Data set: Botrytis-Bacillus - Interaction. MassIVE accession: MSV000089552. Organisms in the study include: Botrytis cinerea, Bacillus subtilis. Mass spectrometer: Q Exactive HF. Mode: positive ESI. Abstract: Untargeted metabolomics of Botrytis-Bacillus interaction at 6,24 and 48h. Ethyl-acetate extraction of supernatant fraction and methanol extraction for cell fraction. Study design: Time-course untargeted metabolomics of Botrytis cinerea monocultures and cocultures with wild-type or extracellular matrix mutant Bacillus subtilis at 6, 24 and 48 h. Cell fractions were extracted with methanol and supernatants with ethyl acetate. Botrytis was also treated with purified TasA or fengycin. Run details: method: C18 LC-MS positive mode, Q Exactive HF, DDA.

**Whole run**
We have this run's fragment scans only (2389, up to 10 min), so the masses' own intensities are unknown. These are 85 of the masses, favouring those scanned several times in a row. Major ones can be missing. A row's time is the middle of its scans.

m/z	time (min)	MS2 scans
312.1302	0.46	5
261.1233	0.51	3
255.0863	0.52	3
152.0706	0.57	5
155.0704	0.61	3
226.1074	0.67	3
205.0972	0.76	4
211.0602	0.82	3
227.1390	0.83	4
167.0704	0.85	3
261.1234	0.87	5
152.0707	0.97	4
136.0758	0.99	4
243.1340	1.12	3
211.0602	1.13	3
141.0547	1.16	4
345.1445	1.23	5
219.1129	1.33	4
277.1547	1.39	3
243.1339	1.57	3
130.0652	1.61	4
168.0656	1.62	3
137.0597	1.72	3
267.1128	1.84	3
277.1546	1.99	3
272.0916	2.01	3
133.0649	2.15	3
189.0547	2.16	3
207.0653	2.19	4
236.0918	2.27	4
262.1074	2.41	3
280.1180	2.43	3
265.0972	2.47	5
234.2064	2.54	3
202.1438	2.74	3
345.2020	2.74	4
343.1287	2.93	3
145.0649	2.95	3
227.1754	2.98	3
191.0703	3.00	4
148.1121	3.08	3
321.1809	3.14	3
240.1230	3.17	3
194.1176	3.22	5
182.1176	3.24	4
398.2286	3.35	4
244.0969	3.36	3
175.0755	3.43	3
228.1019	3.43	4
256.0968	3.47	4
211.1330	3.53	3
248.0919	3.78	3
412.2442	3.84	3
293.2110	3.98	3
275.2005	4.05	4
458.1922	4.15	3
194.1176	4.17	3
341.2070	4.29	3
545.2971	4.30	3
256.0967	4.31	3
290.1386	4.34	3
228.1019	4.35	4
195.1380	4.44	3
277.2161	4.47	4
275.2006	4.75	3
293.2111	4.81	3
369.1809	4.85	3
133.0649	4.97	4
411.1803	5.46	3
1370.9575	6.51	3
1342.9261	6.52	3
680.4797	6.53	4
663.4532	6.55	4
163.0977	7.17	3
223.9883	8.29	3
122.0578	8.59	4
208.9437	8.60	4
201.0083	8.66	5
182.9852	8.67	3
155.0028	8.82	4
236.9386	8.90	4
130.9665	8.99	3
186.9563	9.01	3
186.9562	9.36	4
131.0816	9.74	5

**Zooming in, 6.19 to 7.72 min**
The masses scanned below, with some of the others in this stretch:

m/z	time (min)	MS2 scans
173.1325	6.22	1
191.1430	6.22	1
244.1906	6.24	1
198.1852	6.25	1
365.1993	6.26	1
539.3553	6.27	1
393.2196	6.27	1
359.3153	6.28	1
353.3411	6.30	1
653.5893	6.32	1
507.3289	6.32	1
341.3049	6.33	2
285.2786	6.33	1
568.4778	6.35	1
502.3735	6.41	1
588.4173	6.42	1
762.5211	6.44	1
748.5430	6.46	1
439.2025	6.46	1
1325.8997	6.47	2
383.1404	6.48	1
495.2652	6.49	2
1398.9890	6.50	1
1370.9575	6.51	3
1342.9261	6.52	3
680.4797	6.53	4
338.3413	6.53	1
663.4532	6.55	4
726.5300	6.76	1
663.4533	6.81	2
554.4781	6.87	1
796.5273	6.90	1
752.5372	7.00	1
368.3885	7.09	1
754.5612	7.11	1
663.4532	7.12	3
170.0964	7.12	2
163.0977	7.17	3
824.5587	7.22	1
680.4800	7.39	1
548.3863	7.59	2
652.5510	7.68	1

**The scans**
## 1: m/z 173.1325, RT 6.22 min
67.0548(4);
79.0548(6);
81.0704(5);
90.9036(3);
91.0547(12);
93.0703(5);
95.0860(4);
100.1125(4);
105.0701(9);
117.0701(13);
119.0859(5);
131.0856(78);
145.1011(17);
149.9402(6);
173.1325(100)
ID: Composition C13H17+; not identified further.
Assigned peaks: 67.0548 C5H7+ | 79.0548 C6H7+ (loss of C7H10) | 81.0704 C6H9+ (loss of C7H8) | 91.0547 C7H7+ (loss of C6H10) | 93.0703 C7H9+ (loss of C6H8) | 95.0860 C7H11+ (loss of C6H6) | 105.0701 C8H9+ (loss of C5H8) | 117.0701 C9H9+ (loss of C4H8) | 119.0859 C9H11+ (loss of C4H6) | 131.0856 C10H11+ (loss of C3H6) | 145.1011 C11H13+ (loss of C2H4) | 173.1325 C13H17+ (precursor)

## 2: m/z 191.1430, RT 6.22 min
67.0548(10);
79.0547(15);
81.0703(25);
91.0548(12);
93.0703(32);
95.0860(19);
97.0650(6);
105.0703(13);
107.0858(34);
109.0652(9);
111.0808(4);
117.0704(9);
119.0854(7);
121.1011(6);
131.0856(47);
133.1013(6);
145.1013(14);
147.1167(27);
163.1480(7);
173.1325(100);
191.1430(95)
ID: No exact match. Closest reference: 2-[(2R,8S,8aR)-8,8a-dimethyl-2,3,5,6,7,8-hexahydro-1H-naphthalen-2-yl]prop-2-enoic acid, C=C(C(=O)O)C1CC=C2CCCC(C)C2(C)C1 ([M+H-H2O]+ 217.1587), shifted by -26.0157 (-C2H2). That gives C13H19O+. The link is tentative.
Assigned peaks: 67.0548 C5H7+ | 79.0547 C6H7+ | 81.0703 C6H9+ | 91.0548 C7H7+ | 93.0703 C7H9+ (loss of C6H10O) | 95.0860 C7H11+ (loss of C6H8O) | 105.0703 C8H9+ (loss of C5H10O) | 107.0858 C8H11+ (loss of C5H8O) | 111.0808 C7H11O+ (loss of C6H8) | 117.0704 C9H9+ (loss of C4H10O) | 119.0854 C9H11+ (loss of C4H8O) | 121.1011 C9H13+ (loss of C4H6O) | 131.0856 C10H11+ (loss of C3H8O) | 133.1013 C10H13+ (loss of C3H6O) | 145.1013 C11H13+ (loss of C2H6O) | 147.1167 C11H15+ (loss of C2H4O) | 163.1480 C12H19+ (loss of CO) | 173.1325 C13H17+ (loss of H2O) | 191.1430 C13H19O+ (precursor)

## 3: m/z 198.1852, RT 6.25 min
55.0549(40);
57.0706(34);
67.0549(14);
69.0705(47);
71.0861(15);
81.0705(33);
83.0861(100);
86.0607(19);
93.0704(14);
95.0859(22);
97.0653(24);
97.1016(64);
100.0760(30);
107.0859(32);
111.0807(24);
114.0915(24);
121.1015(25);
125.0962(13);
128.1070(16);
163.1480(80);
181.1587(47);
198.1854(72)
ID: Composition C12H24NO+; not identified further. Likely class: Fatty Acyls.
Assigned peaks: 55.0549 C4H7+ | 57.0706 C4H9+ | 67.0549 C5H7+ | 69.0705 C5H9+ | 71.0861 C5H11+ | 81.0705 C6H9+ | 83.0861 C6H11+ | 86.0607 C4H8NO+ | 93.0704 C7H9+ | 95.0859 C7H11+ | 97.0653 C6H9O+ | 97.1016 C7H13+ | 100.0760 C5H10NO+ (loss of C7H14) | 107.0859 C8H11+ | 111.0807 C7H11O+ (loss of C5H13N) | 114.0915 C6H12NO+ (loss of C6H12) | 121.1015 C9H13+ | 125.0962 C8H13O+ (loss of C4H11N) | 128.1070 C7H14NO+ (loss of C5H10) | 163.1480 C12H19+ (loss of H2O + NH3) | 181.1587 C12H21O+ (loss of NH3) | 198.1854 C12H24NO+ (precursor)
Chance of each structure for C12H25NO2 [M+H-H2O]+: 3-hydroxydodecanamide, CCCCCCCCCC(O)CC(N)=O: 0.07 | CCCCCCC(O)CCCCC(N)=O (in silico): 0.03 | something else: 0.90

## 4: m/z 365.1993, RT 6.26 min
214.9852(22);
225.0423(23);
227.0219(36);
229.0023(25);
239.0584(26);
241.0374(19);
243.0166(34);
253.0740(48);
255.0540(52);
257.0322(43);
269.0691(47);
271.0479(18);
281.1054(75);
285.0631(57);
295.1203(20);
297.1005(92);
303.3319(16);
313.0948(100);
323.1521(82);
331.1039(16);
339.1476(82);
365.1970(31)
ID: Likely iron adduct ion: FeC16H37O5+.

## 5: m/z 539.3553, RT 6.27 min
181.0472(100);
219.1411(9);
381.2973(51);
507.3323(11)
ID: Composition C28H52NaO8+; not identified further.
Assigned peaks: 181.0472 C7H10NaO4+ | 381.2973 C21H42NaO4+

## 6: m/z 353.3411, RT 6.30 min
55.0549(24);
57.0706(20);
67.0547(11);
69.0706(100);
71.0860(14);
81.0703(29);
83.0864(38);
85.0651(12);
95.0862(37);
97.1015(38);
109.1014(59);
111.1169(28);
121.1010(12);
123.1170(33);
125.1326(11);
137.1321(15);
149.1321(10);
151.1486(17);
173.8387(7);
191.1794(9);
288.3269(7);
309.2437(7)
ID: C23H45O2+; most likely C23H44O2 as [M+H]+. No structure assigned.
Assigned peaks: 55.0549 C4H7+ | 57.0706 C4H9+ | 67.0547 C5H7+ | 69.0706 C5H9+ | 71.0860 C5H11+ | 81.0703 C6H9+ | 83.0864 C6H11+ | 85.0651 C5H9O+ | 95.0862 C7H11+ | 97.1015 C7H13+ | 109.1014 C8H13+ | 111.1169 C8H15+ | 121.1010 C9H13+ | 123.1170 C9H15+ | 125.1326 C9H17+ | 137.1321 C10H17+ | 149.1321 C11H17+ | 151.1486 C11H19+ | 191.1794 C14H23+

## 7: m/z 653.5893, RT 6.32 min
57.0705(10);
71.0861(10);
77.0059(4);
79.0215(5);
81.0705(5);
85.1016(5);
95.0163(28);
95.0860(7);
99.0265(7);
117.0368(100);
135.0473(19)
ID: Small ions: 95.0860 C7H11+, 85.1016 C6H13+, 71.0861 C5H11+. Formula candidates: C41H81O3S+ 0.18. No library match.

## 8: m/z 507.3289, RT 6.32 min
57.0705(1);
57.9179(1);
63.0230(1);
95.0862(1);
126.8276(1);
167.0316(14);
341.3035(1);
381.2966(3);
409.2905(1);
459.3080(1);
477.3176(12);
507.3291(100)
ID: C27H48NaO7+; most likely C27H48O7 as [M+Na]+. No structure assigned.

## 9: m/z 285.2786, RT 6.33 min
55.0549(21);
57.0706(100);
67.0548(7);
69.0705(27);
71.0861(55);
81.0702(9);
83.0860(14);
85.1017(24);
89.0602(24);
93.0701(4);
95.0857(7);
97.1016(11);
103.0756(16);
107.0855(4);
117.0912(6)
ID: [M+H]+ of C18H36O2; a weak lead is stearic acid, CCCCCCCCCCCCCCCCCC(=O)O or something close to it.
Assigned peaks: 55.0549 C4H7+ | 57.0706 C4H9+ | 67.0548 C5H7+ | 69.0705 C5H9+ | 71.0861 C5H11+ | 81.0702 C6H9+ | 83.0860 C6H11+ | 85.1017 C6H13+ | 93.0701 C7H9+ | 95.0857 C7H11+ | 97.1016 C7H13+ | 103.0756 C5H11O2+ | 107.0855 C8H11+ | 117.0912 C6H13O2+

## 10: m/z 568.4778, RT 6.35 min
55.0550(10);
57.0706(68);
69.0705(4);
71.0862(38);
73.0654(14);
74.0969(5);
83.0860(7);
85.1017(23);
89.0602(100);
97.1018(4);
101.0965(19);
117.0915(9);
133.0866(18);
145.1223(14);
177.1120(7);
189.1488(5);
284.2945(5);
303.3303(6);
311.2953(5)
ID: [M+NH4]+ of C30H62O8; a weak lead is CCCCCCCCCCCCOCCOCCOCCOCCOCCOCCOCCOCCCC or something close to it. Likely class: Organooxygen compounds.
Assigned peaks: 55.0550 C4H7+ | 57.0706 C4H9+ | 69.0705 C5H9+ | 71.0862 C5H11+ | 73.0654 C4H9O+ | 83.0860 C6H11+ | 85.1017 C6H13+ | 97.1018 C7H13+ | 101.0965 C6H13O+ | 117.0915 C6H13O2+ | 145.1223 C8H17O2+ | 189.1488 C10H21O3+ | 284.2945 C18H38NO+ | 311.2953 C20H39O2+

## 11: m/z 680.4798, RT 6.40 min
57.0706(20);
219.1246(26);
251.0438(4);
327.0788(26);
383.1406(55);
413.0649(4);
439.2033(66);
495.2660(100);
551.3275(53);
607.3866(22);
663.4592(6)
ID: Likely Tris(2,4-di-tert-butylphenyl)phosphate, CC(C)(C)c1ccc(OP(=O)(Oc2ccc(C(C)(C)C)cc2C(C)(C)C)Oc2ccc(C(C)(C)C)cc2C(C)(C)C)c(C(C)(C)C)c1 (C42H63O4P, [M+NH4]+). Likely class: Organic phosphoric acids and derivatives.
Assigned peaks: 57.0706 C4H9+ from *C(C)(C)C | 327.0788 C18H16O4P+ | 383.1406 C22H24O4P+ | 439.2033 C26H32O4P+ | 495.2660 C30H40O4P+
Chance of each structure for C42H63O4P [M+NH4]+: Tris(2,4-di-tert-butylphenyl)phosphate, CC(C)(C)c1ccc(OP(=O)(Oc2ccc(C(C)(C)C)cc2C(C)(C)C)Oc2ccc(C(C)(C)C)cc2C(C)(C)C)c(C(C)(C)C)c1: 0.82 | something else: 0.18

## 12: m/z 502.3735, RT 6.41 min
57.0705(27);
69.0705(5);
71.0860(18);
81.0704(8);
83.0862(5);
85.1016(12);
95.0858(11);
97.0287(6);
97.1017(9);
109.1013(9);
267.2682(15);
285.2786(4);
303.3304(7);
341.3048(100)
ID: C27H52NO7+; most likely C27H48O7 as [M+NH4]+. No structure assigned.
Assigned peaks: 57.0705 C4H9+ | 69.0705 C5H9+ | 71.0860 C5H11+ | 81.0704 C6H9+ | 83.0862 C6H11+ | 85.1016 C6H13+ | 95.0858 C7H11+ | 97.0287 C5H5O2+ | 97.1017 C7H13+ | 109.1013 C8H13+ | 267.2682 C18H35O+ | 285.2786 C18H37O2+ | 341.3048 C21H41O3+

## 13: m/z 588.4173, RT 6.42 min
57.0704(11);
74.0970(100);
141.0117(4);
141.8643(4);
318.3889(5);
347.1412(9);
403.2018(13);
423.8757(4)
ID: Small ions: 74.0970 C4H12N+, 57.0704 C4H9+. No confident formula. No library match.

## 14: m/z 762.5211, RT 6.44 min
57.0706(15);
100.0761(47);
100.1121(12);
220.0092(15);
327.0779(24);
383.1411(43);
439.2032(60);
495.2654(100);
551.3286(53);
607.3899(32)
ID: Ion formula probably C40H75NO10P+. The selected precursor is its M+2 isotope peak.

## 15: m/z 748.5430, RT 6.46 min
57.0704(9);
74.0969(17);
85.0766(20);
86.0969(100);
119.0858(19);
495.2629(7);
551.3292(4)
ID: Small ions: 119.0858 C9H11+, 86.0969 C5H12N+, 85.0766 C4H9N2+, 74.0969 C4H12N+, 57.0704 C4H9+. Commonly read as 86.0969 (leucine or isoleucine immonium), though other structures fit. No confident formula. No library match.

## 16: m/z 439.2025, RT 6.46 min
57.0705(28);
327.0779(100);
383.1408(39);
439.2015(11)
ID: C26H32O4P+; most likely C26H31O4P as [M+H]+. No structure assigned.
Assigned peaks: 57.0705 C4H9+ | 327.0779 C18H16O4P+ | 383.1408 C22H24O4P+ (loss of C4H8) | 439.2015 C26H32O4P+ (precursor)
Chance of each structure for C26H31O4P [M+H]+: bis(4-tert-butylphenyl) phenyl phosphate, CC(C)(C)c1ccc(OP(=O)(Oc2ccccc2)Oc2ccc(C(C)(C)C)cc2)cc1: 0.16 | bis(2-tert-butylphenyl) phenyl phosphate, CC(C)(C)c1ccccc1OP(=O)(Oc1ccccc1)Oc1ccccc1C(C)(C)C: 0.15 | (2,4-ditert-butylphenyl) diphenyl phosphate, CC(C)(C)c1ccc(OP(=O)(Oc2ccccc2)Oc2ccccc2)c(C(C)(C)C)c1: 0.05 | bis(3-tert-butylphenyl) phenyl phosphate, CC(C)(C)c1cccc(OP(=O)(Oc2ccccc2)Oc2cccc(C(C)(C)C)c2)c1: 0.03 | something else: 0.61

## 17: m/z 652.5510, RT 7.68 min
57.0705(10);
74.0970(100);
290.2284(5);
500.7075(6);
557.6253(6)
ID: Ion formula probably C39H74NO6+.
Assigned peaks: 57.0705 C4H9+

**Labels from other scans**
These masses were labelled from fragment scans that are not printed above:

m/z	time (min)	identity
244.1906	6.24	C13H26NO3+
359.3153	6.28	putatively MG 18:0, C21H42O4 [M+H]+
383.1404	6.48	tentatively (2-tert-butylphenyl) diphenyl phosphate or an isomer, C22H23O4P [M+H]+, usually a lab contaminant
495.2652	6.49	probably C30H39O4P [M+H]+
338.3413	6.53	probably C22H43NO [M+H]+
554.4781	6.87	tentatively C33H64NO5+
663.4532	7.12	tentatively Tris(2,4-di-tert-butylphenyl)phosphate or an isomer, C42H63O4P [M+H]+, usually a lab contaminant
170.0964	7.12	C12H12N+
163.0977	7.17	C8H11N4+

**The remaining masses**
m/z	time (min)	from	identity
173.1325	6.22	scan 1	C13H17+
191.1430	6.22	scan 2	C13H19O+
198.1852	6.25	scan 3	C12H24NO+
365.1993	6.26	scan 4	probably an iron adduct ion
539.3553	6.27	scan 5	C28H52NaO8+
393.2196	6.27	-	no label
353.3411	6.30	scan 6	probably C23H44O2 [M+H]+
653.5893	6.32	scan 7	no label
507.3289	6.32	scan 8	probably C27H48O7 [M+Na]+
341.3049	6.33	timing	probably [M+H-H2O]+ of the molecule that gives 359.3153 (putatively MG 18:0)
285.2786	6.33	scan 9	tentatively stearic acid or an isomer, C18H36O2 [M+H]+
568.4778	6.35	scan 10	tentatively CCCCCCCCCCCCOCCOCCOCCOCCOCCOCCOCCOCCCC or an isomer, C30H62O8 [M+NH4]+, usually a lab contaminant
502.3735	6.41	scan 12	probably C27H48O7 [M+NH4]+
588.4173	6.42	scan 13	no label
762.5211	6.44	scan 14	perhaps an isotope peak of C40H75NO10P+
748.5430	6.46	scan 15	no label
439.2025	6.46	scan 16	probably C26H31O4P [M+H]+
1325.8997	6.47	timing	probably [2M+H]+ of the molecule that gives 680.4797 (likely Tris(2,4-di-tert-butylphenyl)phosphate), usually a lab contaminant
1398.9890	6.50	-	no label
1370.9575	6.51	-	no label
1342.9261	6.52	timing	probably [2M+NH4]+ of the molecule that gives 680.4797 (likely Tris(2,4-di-tert-butylphenyl)phosphate), usually a lab contaminant
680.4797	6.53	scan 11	likely Tris(2,4-di-tert-butylphenyl)phosphate, C42H63O4P [M+NH4]+, usually a lab contaminant
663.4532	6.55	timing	probably [M+H]+ of the molecule that gives 680.4797 (likely Tris(2,4-di-tert-butylphenyl)phosphate), usually a lab contaminant
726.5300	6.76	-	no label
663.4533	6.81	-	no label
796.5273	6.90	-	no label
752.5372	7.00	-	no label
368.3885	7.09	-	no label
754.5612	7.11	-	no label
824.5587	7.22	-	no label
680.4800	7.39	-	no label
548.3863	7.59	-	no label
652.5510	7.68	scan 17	tentatively C39H74NO6+

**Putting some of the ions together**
- At 6.28 min, 2 masses probably come from one molecule, putatively MG 18:0 (C21H42O4): 359.3153 [M+H]+ and 341.3049 [M+H-H2O]+.
- At 6.53 min, 4 masses probably come from one molecule, likely Tris(2,4-di-tert-butylphenyl)phosphate (C42H63O4P), usually a lab contaminant: 680.4797 [M+NH4]+, 663.4532 [M+H]+, 1325.8997 [2M+H]+ and 1342.9261 [2M+NH4]+.